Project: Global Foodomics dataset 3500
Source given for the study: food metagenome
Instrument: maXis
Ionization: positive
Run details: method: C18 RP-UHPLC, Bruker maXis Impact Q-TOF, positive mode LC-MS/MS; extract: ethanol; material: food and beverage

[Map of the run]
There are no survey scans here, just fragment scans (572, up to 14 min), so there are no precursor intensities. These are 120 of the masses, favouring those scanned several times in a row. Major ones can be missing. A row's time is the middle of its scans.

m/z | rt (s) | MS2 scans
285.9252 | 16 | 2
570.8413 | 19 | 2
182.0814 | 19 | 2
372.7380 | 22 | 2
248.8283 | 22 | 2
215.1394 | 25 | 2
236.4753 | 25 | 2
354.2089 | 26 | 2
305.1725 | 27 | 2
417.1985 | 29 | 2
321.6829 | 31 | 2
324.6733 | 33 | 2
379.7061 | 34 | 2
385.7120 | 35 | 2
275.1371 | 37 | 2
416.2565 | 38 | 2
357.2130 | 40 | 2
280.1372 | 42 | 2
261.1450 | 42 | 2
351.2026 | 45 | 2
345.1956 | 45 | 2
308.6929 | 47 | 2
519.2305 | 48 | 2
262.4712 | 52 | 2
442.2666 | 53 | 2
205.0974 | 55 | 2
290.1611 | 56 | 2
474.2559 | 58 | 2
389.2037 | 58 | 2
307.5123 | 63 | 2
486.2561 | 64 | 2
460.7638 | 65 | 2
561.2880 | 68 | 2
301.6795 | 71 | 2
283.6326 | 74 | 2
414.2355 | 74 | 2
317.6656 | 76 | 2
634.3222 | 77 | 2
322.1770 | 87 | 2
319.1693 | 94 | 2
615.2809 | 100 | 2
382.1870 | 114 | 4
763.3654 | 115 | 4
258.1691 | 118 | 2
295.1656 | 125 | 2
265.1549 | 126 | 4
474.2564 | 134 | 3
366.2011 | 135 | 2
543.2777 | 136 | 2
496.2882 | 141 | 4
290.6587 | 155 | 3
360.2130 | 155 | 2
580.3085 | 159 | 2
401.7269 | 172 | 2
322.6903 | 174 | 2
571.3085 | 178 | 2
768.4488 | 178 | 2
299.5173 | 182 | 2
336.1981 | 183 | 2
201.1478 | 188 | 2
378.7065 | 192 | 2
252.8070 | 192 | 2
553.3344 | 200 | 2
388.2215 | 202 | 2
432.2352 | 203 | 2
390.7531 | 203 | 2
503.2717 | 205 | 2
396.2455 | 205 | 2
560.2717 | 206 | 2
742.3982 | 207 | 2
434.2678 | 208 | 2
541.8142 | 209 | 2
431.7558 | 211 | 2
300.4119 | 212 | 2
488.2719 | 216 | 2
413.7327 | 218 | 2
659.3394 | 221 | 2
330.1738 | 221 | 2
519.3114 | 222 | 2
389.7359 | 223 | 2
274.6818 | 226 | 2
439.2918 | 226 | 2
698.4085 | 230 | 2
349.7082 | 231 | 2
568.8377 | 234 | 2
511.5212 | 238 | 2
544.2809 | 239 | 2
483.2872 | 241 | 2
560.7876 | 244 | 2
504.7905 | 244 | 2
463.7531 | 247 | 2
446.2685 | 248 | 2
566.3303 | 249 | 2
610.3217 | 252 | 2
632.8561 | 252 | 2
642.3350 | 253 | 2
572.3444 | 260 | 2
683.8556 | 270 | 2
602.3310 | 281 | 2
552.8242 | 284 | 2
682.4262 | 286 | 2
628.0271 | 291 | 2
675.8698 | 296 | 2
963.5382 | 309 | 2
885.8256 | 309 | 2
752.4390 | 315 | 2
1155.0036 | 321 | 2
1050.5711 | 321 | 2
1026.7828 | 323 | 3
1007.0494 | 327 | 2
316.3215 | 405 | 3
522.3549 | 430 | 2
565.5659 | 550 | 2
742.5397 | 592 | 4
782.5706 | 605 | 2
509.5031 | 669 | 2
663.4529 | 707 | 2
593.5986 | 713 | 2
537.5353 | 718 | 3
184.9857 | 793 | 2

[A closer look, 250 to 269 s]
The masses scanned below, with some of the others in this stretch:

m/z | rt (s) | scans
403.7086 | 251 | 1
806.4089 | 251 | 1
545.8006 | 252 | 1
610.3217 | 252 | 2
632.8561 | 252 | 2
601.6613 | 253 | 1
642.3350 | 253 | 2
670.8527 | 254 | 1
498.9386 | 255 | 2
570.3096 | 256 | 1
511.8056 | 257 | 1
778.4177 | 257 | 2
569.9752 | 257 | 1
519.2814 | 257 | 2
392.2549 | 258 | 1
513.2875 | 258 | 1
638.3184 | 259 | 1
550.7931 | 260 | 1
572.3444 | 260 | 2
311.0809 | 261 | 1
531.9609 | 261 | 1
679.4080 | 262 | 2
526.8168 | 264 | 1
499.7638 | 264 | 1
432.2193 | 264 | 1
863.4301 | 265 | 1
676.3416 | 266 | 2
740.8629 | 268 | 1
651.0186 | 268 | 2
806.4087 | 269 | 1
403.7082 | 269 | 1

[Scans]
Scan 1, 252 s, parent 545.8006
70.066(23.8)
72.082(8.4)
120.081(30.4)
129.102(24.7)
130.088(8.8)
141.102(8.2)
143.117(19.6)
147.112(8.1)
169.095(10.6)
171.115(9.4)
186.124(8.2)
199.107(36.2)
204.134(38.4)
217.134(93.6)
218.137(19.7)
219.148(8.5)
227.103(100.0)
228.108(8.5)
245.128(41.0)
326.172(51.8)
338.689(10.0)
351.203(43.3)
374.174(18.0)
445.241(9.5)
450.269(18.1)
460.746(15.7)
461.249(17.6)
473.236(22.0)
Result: Fragments with one fitting formula: 147.112 C6H15N2O2+, 141.102 C7H13N2O+. No formula scored well. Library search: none.

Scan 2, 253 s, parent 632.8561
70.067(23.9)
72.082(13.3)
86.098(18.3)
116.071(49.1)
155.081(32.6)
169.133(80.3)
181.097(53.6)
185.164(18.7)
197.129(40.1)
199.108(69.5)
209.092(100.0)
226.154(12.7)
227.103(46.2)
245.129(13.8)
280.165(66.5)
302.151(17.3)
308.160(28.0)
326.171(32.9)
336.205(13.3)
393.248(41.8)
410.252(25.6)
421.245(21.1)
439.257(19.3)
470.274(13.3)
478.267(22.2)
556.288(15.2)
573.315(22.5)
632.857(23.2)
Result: Fragments with one fitting formula: 169.133 C9H17N2O+, 155.081 C7H11N2O2+, 116.071 C5H10NO2+. No formula scored well. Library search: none.

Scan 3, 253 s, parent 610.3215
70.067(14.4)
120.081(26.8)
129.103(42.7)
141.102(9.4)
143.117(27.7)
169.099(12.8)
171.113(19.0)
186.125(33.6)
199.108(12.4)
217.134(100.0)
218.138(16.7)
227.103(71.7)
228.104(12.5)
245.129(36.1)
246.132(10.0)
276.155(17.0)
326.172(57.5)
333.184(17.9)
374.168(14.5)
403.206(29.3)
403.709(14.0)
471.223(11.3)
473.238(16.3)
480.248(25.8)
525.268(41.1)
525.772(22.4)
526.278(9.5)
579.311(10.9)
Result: No formula scored well. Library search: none.

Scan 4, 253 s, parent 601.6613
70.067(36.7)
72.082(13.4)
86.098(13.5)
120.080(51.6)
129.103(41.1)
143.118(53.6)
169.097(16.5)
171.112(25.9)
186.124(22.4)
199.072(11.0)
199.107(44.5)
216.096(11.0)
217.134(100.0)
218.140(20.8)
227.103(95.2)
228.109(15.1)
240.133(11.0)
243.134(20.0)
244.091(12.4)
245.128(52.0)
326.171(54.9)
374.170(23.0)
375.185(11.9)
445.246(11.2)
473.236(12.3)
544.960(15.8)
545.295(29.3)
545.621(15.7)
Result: Fragments with one fitting formula: 169.097 C8H13N2O2+, 143.118 C7H15N2O+. No formula scored well. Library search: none.

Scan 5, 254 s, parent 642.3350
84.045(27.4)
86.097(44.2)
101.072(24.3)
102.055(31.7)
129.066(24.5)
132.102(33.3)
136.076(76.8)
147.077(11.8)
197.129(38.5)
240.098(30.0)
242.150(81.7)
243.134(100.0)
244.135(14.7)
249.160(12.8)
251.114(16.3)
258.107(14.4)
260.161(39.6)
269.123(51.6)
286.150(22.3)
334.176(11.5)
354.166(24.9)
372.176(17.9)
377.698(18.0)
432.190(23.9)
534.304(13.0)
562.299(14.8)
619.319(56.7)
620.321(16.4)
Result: Fragments with one fitting formula: 147.077 C5H11N2O3+, 132.102 C6H14NO2+, 129.066 C5H9N2O2+, 102.055 C4H8NO2+. No formula scored well. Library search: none.

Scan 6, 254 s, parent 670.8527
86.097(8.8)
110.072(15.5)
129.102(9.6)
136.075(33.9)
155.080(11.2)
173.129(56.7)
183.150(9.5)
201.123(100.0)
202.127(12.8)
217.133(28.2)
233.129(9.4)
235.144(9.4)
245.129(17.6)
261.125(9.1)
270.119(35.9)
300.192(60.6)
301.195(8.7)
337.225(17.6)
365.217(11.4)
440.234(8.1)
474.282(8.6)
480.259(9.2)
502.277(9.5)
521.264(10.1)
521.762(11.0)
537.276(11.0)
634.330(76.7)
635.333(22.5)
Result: Fragments with one fitting formula: 173.129 C8H17N2O2+, 86.097 C5H12N+. No formula scored well. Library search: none.

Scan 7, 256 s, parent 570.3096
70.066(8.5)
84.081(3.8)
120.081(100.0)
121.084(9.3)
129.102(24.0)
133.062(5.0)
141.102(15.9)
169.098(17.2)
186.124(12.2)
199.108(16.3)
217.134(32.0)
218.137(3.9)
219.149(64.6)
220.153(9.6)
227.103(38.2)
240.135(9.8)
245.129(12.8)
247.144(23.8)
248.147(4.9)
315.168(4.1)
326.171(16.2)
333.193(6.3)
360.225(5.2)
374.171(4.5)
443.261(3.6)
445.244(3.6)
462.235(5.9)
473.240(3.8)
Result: Fragments with one fitting formula: 169.098 C8H13N2O2+, 141.102 C7H13N2O+. No formula scored well. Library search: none.

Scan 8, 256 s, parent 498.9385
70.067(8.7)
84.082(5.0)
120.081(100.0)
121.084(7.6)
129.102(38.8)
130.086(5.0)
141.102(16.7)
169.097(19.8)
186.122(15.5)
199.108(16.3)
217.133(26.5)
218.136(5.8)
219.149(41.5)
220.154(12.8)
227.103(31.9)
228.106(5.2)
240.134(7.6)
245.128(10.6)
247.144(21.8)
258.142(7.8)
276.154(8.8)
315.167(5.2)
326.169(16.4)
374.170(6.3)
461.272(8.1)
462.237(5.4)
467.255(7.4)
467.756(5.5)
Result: Fragments with one fitting formula: 169.097 C8H13N2O2+, 130.086 C6H12NO2+. No formula scored well. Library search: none.

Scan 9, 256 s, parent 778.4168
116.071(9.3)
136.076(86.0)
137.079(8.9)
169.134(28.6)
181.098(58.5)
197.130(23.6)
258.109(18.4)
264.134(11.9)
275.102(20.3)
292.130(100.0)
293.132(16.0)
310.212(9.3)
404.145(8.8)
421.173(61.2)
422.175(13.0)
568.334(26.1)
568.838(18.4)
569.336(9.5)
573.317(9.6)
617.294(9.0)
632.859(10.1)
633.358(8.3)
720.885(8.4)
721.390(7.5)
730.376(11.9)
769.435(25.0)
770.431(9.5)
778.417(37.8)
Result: C40H56N7O9+; most likely C40H55N7O9 as [M+H]+. No structure assigned. This scan alone may not settle the call.
Peaks:
  m/z 116.071 C5H10NO2+
  m/z 169.134 C9H17N2O+
  m/z 181.098 C9H13N2O2+
  m/z 264.134 C13H18N3O3+
  m/z 275.102 C14H15N2O4+
  m/z 310.212 C16H28N3O3+
  m/z 633.358 C31H49N6O8+
  m/z 721.390 C38H53N6O8+ (C2H3NO lost)
  m/z 778.417 precursor
Candidates for C40H55N7O9 [M+H]+, with the chance of each:
  CCC(C)C(N)C(=O)NC(C(=O)NC(Cc1ccc(O)cc1)C(=O)N1CCCC1C(=O)NC(Cc1c[nH]c2ccccc12)C(=O)NC(C(=O)O)C(C)O)C(C)C (17%)
  not listed (83%)

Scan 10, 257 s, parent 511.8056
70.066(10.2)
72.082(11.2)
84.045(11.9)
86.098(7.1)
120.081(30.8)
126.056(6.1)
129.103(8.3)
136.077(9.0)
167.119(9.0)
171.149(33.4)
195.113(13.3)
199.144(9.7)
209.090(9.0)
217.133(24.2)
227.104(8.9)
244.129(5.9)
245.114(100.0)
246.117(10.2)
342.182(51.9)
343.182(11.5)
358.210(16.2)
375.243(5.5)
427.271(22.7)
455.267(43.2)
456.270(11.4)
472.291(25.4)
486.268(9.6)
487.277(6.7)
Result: Fragments with one fitting formula: 171.149 C9H19N2O+, 84.045 C4H6NO+. No formula scored well. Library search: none.

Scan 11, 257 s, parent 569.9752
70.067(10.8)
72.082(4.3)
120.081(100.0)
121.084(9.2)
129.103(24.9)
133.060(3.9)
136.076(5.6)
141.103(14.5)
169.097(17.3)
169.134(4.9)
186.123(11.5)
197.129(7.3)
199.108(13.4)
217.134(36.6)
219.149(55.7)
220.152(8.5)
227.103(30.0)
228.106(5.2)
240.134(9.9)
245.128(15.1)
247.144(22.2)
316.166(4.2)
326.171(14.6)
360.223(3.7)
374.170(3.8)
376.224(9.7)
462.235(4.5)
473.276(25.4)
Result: Fragments with one fitting formula: 141.103 C7H13N2O+. No formula scored well. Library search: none.

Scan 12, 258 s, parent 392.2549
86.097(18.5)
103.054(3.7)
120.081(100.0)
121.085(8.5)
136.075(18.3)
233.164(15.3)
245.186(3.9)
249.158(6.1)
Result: [M+H]+ of C21H33N3O4; a weak lead is Phe-Leu-Ile, CCC(C)C(NC(=O)C(CC(C)C)NC(=O)C(N)Cc1ccccc1)C(=O)O or something close to it.
Peaks:
  m/z 86.097 C5H12N+
  m/z 233.164 C14H21N2O+

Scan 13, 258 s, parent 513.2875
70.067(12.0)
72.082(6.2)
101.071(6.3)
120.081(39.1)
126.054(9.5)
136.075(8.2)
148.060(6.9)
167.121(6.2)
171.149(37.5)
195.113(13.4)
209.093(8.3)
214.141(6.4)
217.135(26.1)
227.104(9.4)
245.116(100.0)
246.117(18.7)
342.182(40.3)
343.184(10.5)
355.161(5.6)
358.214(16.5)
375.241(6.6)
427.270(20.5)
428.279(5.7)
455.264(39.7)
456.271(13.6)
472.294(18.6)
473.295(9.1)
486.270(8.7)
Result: Fragments with one fitting formula: 171.149 C9H19N2O+, 101.071 C4H9N2O+. No formula scored well. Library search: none.

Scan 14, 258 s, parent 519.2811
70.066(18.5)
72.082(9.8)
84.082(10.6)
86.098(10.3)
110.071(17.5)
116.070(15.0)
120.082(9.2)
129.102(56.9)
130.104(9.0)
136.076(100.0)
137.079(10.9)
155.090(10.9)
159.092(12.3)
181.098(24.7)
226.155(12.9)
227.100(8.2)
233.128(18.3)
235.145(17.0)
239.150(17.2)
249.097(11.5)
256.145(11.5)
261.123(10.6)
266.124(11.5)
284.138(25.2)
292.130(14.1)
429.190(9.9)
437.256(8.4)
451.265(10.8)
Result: Fragments with one fitting formula: 159.092 C10H11N2+, 116.070 C5H10NO2+, 110.071 C5H8N3+. Commonly read as 110.071 (histidine immonium), though other structures fit. No formula scored well. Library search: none.

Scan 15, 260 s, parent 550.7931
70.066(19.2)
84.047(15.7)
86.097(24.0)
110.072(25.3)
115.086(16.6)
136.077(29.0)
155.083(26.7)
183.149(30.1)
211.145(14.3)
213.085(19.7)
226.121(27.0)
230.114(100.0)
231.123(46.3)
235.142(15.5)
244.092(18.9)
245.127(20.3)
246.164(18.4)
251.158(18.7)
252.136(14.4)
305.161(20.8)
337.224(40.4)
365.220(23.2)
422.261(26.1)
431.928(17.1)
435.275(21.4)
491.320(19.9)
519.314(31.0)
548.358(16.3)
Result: Fragments with one fitting formula: 115.086 C5H11N2O+, 70.066 C4H8N+. Commonly read as 70.066 (proline immonium), though other structures fit. No formula scored well. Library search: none.

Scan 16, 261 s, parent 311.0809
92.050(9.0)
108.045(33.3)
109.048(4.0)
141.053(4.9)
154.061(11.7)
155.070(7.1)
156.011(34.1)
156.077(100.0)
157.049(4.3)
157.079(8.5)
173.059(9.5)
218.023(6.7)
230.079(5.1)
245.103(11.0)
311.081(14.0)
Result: [M+H]+ of C12H14N4O4S, probably Sulfadimethoxine, COc1cc(NS(=O)(=O)c2ccc(N)cc2)nc(OC)n1.
Peaks:
  m/z 92.050 C6H6N+ from *c1ccc(N)cc1
  m/z 108.045 C6H6NO+
  m/z 154.061 C6H8N3O2+ from *Nc1cc(OC)nc(OC)n1
  m/z 155.070 C8H11O3+
  m/z 156.011 C6H6NO2S+ from *S(=O)(=O)c1ccc(N)cc1
  m/z 156.077 C6H10N3O2+ from *Nc1cc(OC)nc(OC)n1
  m/z 157.049 C7H9O4+
  m/z 218.023 C6H8N3O4S+ from *S(=O)(=O)Nc1cc(OC)nc(OC)n1
  m/z 245.103 C12H13N4O2+ (H2O2S lost)
  m/z 311.081 precursor
Candidates for C12H14N4O4S [M+H]+, with the chance of each:
  Sulfadimethoxine, COc1cc(NS(=O)(=O)c2ccc(N)cc2)nc(OC)n1 (79%)
  sulphamoprine, COc1cc(OC)nc(NS(=O)(=O)c2ccc(N)cc2)n1 (9%)
  Sulfadoxine, COc1ncnc(NS(=O)(=O)c2ccc(N)cc2)c1OC (5%)
  not listed (7%)

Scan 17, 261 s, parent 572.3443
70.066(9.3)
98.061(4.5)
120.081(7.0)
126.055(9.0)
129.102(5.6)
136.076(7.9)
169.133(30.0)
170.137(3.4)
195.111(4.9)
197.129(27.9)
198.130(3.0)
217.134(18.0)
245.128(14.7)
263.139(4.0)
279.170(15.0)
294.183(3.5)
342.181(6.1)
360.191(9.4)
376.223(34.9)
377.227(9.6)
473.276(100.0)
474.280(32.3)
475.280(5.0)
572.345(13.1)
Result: [M+H]+ of C30H45N5O6; a weak lead is CC(C)CC(NC(=O)C(Cc1ccccc1)NC(=O)C1CCCN1C(=O)C1CCCN1C(=O)C(N)C(C)C)C(=O)O or something close to it.
Peaks:
  m/z 98.061 C5H8NO+
  m/z 126.055 C6H8NO2+
  m/z 169.133 C9H17N2O+
  m/z 197.129 C10H17N2O2+
  m/z 217.134 C13H17N2O+
  m/z 245.128 C14H17N2O2+
  m/z 263.139 C14H19N2O3+
  m/z 279.170 C15H23N2O3+
  m/z 342.181 C19H24N3O3+
  m/z 360.191 C19H26N3O4+
  m/z 376.223 C20H30N3O4+
  m/z 473.276 C25H37N4O5+ (C5H9NO lost)
  m/z 572.345 precursor

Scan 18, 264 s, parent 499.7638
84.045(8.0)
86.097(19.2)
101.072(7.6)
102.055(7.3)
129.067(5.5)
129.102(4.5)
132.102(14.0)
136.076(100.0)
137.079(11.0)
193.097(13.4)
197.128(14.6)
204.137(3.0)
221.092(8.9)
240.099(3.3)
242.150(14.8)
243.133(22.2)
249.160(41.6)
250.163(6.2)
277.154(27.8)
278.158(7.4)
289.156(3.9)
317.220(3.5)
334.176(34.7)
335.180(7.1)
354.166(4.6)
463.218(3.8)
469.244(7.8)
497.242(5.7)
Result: Fragments with one fitting formula: 132.102 C6H14NO2+, 102.055 C4H8NO2+, 84.045 C4H6NO+. No formula scored well. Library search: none.

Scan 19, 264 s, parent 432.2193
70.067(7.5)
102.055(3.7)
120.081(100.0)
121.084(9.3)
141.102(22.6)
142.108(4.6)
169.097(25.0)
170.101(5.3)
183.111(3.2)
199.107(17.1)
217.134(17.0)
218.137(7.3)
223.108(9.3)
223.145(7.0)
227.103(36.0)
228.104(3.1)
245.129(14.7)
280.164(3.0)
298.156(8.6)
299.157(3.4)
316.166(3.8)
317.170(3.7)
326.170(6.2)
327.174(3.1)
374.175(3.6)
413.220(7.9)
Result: Fragments with one fitting formula: 169.097 C8H13N2O2+. No formula scored well. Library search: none.

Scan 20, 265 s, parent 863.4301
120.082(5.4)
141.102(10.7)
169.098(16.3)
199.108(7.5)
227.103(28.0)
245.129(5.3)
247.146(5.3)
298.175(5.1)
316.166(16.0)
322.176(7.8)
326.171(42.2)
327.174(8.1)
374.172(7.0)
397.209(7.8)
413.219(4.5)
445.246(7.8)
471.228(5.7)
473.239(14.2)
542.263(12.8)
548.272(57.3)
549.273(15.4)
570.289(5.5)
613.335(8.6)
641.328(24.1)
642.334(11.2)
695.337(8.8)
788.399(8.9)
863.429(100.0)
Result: C43H59N8O11+; most likely C43H58N8O11 as [M+H]+. No structure assigned. This scan alone may not settle the call.
Peaks:
  m/z 141.102 C7H13N2O+
  m/z 169.098 C8H13N2O2+
  m/z 199.108 C9H15N2O3+
  m/z 245.129 C14H17N2O2+
  m/z 316.166 C17H22N3O3+
  m/z 322.176 C16H24N3O4+
  m/z 548.272 C26H38N5O8+
  m/z 788.399 C41H54N7O9+ (C2H5NO2 lost)
  m/z 863.429 precursor

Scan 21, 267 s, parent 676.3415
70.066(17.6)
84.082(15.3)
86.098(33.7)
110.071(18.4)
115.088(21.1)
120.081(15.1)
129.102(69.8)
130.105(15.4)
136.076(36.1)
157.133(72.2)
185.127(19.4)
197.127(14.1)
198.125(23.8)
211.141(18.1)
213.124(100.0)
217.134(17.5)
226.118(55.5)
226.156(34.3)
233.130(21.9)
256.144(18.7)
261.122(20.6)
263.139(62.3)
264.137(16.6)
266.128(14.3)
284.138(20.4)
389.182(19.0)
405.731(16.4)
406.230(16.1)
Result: Fragments with one fitting formula: 110.071 C5H8N3+. Commonly read as 110.071 (histidine immonium), though other structures fit. No formula scored well. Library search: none.

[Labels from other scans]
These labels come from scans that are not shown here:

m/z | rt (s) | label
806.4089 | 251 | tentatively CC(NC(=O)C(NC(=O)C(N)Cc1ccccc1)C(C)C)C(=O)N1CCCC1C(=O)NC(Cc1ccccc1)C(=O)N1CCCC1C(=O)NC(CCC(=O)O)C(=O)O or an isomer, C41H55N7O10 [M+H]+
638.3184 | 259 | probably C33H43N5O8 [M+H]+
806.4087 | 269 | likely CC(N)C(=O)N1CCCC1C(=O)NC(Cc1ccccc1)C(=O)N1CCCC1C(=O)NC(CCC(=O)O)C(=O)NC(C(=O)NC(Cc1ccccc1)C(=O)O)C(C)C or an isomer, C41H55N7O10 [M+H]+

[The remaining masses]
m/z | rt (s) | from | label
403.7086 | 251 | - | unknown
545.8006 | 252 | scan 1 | unknown
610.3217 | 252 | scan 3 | unknown
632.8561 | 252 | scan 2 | unknown
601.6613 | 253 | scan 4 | unknown
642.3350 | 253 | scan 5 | unknown
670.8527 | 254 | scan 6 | unknown
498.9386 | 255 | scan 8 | unknown
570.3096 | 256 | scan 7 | unknown
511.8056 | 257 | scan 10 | unknown
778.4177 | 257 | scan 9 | probably C40H55N7O9 [M+H]+
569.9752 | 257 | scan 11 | unknown
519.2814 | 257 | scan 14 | unknown
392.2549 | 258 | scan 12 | tentatively Phe-Leu-Ile or an isomer, C21H33N3O4 [M+H]+
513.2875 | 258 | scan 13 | unknown
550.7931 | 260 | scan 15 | unknown
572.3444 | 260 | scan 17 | tentatively CC(C)CC(NC(=O)C(Cc1ccccc1)NC(=O)C1CCCN1C(=O)C1CCCN1C(=O)C(N)C(C)C)C(=O)O or an isomer, C30H45N5O6 [M+H]+
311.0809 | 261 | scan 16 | likely Sulfadimethoxine, C12H14N4O4S [M+H]+, often an added standard
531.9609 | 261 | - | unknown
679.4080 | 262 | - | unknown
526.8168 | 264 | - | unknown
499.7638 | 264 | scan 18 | unknown
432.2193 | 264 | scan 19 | unknown
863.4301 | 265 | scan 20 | probably C43H58N8O11 [M+H]+
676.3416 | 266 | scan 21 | unknown
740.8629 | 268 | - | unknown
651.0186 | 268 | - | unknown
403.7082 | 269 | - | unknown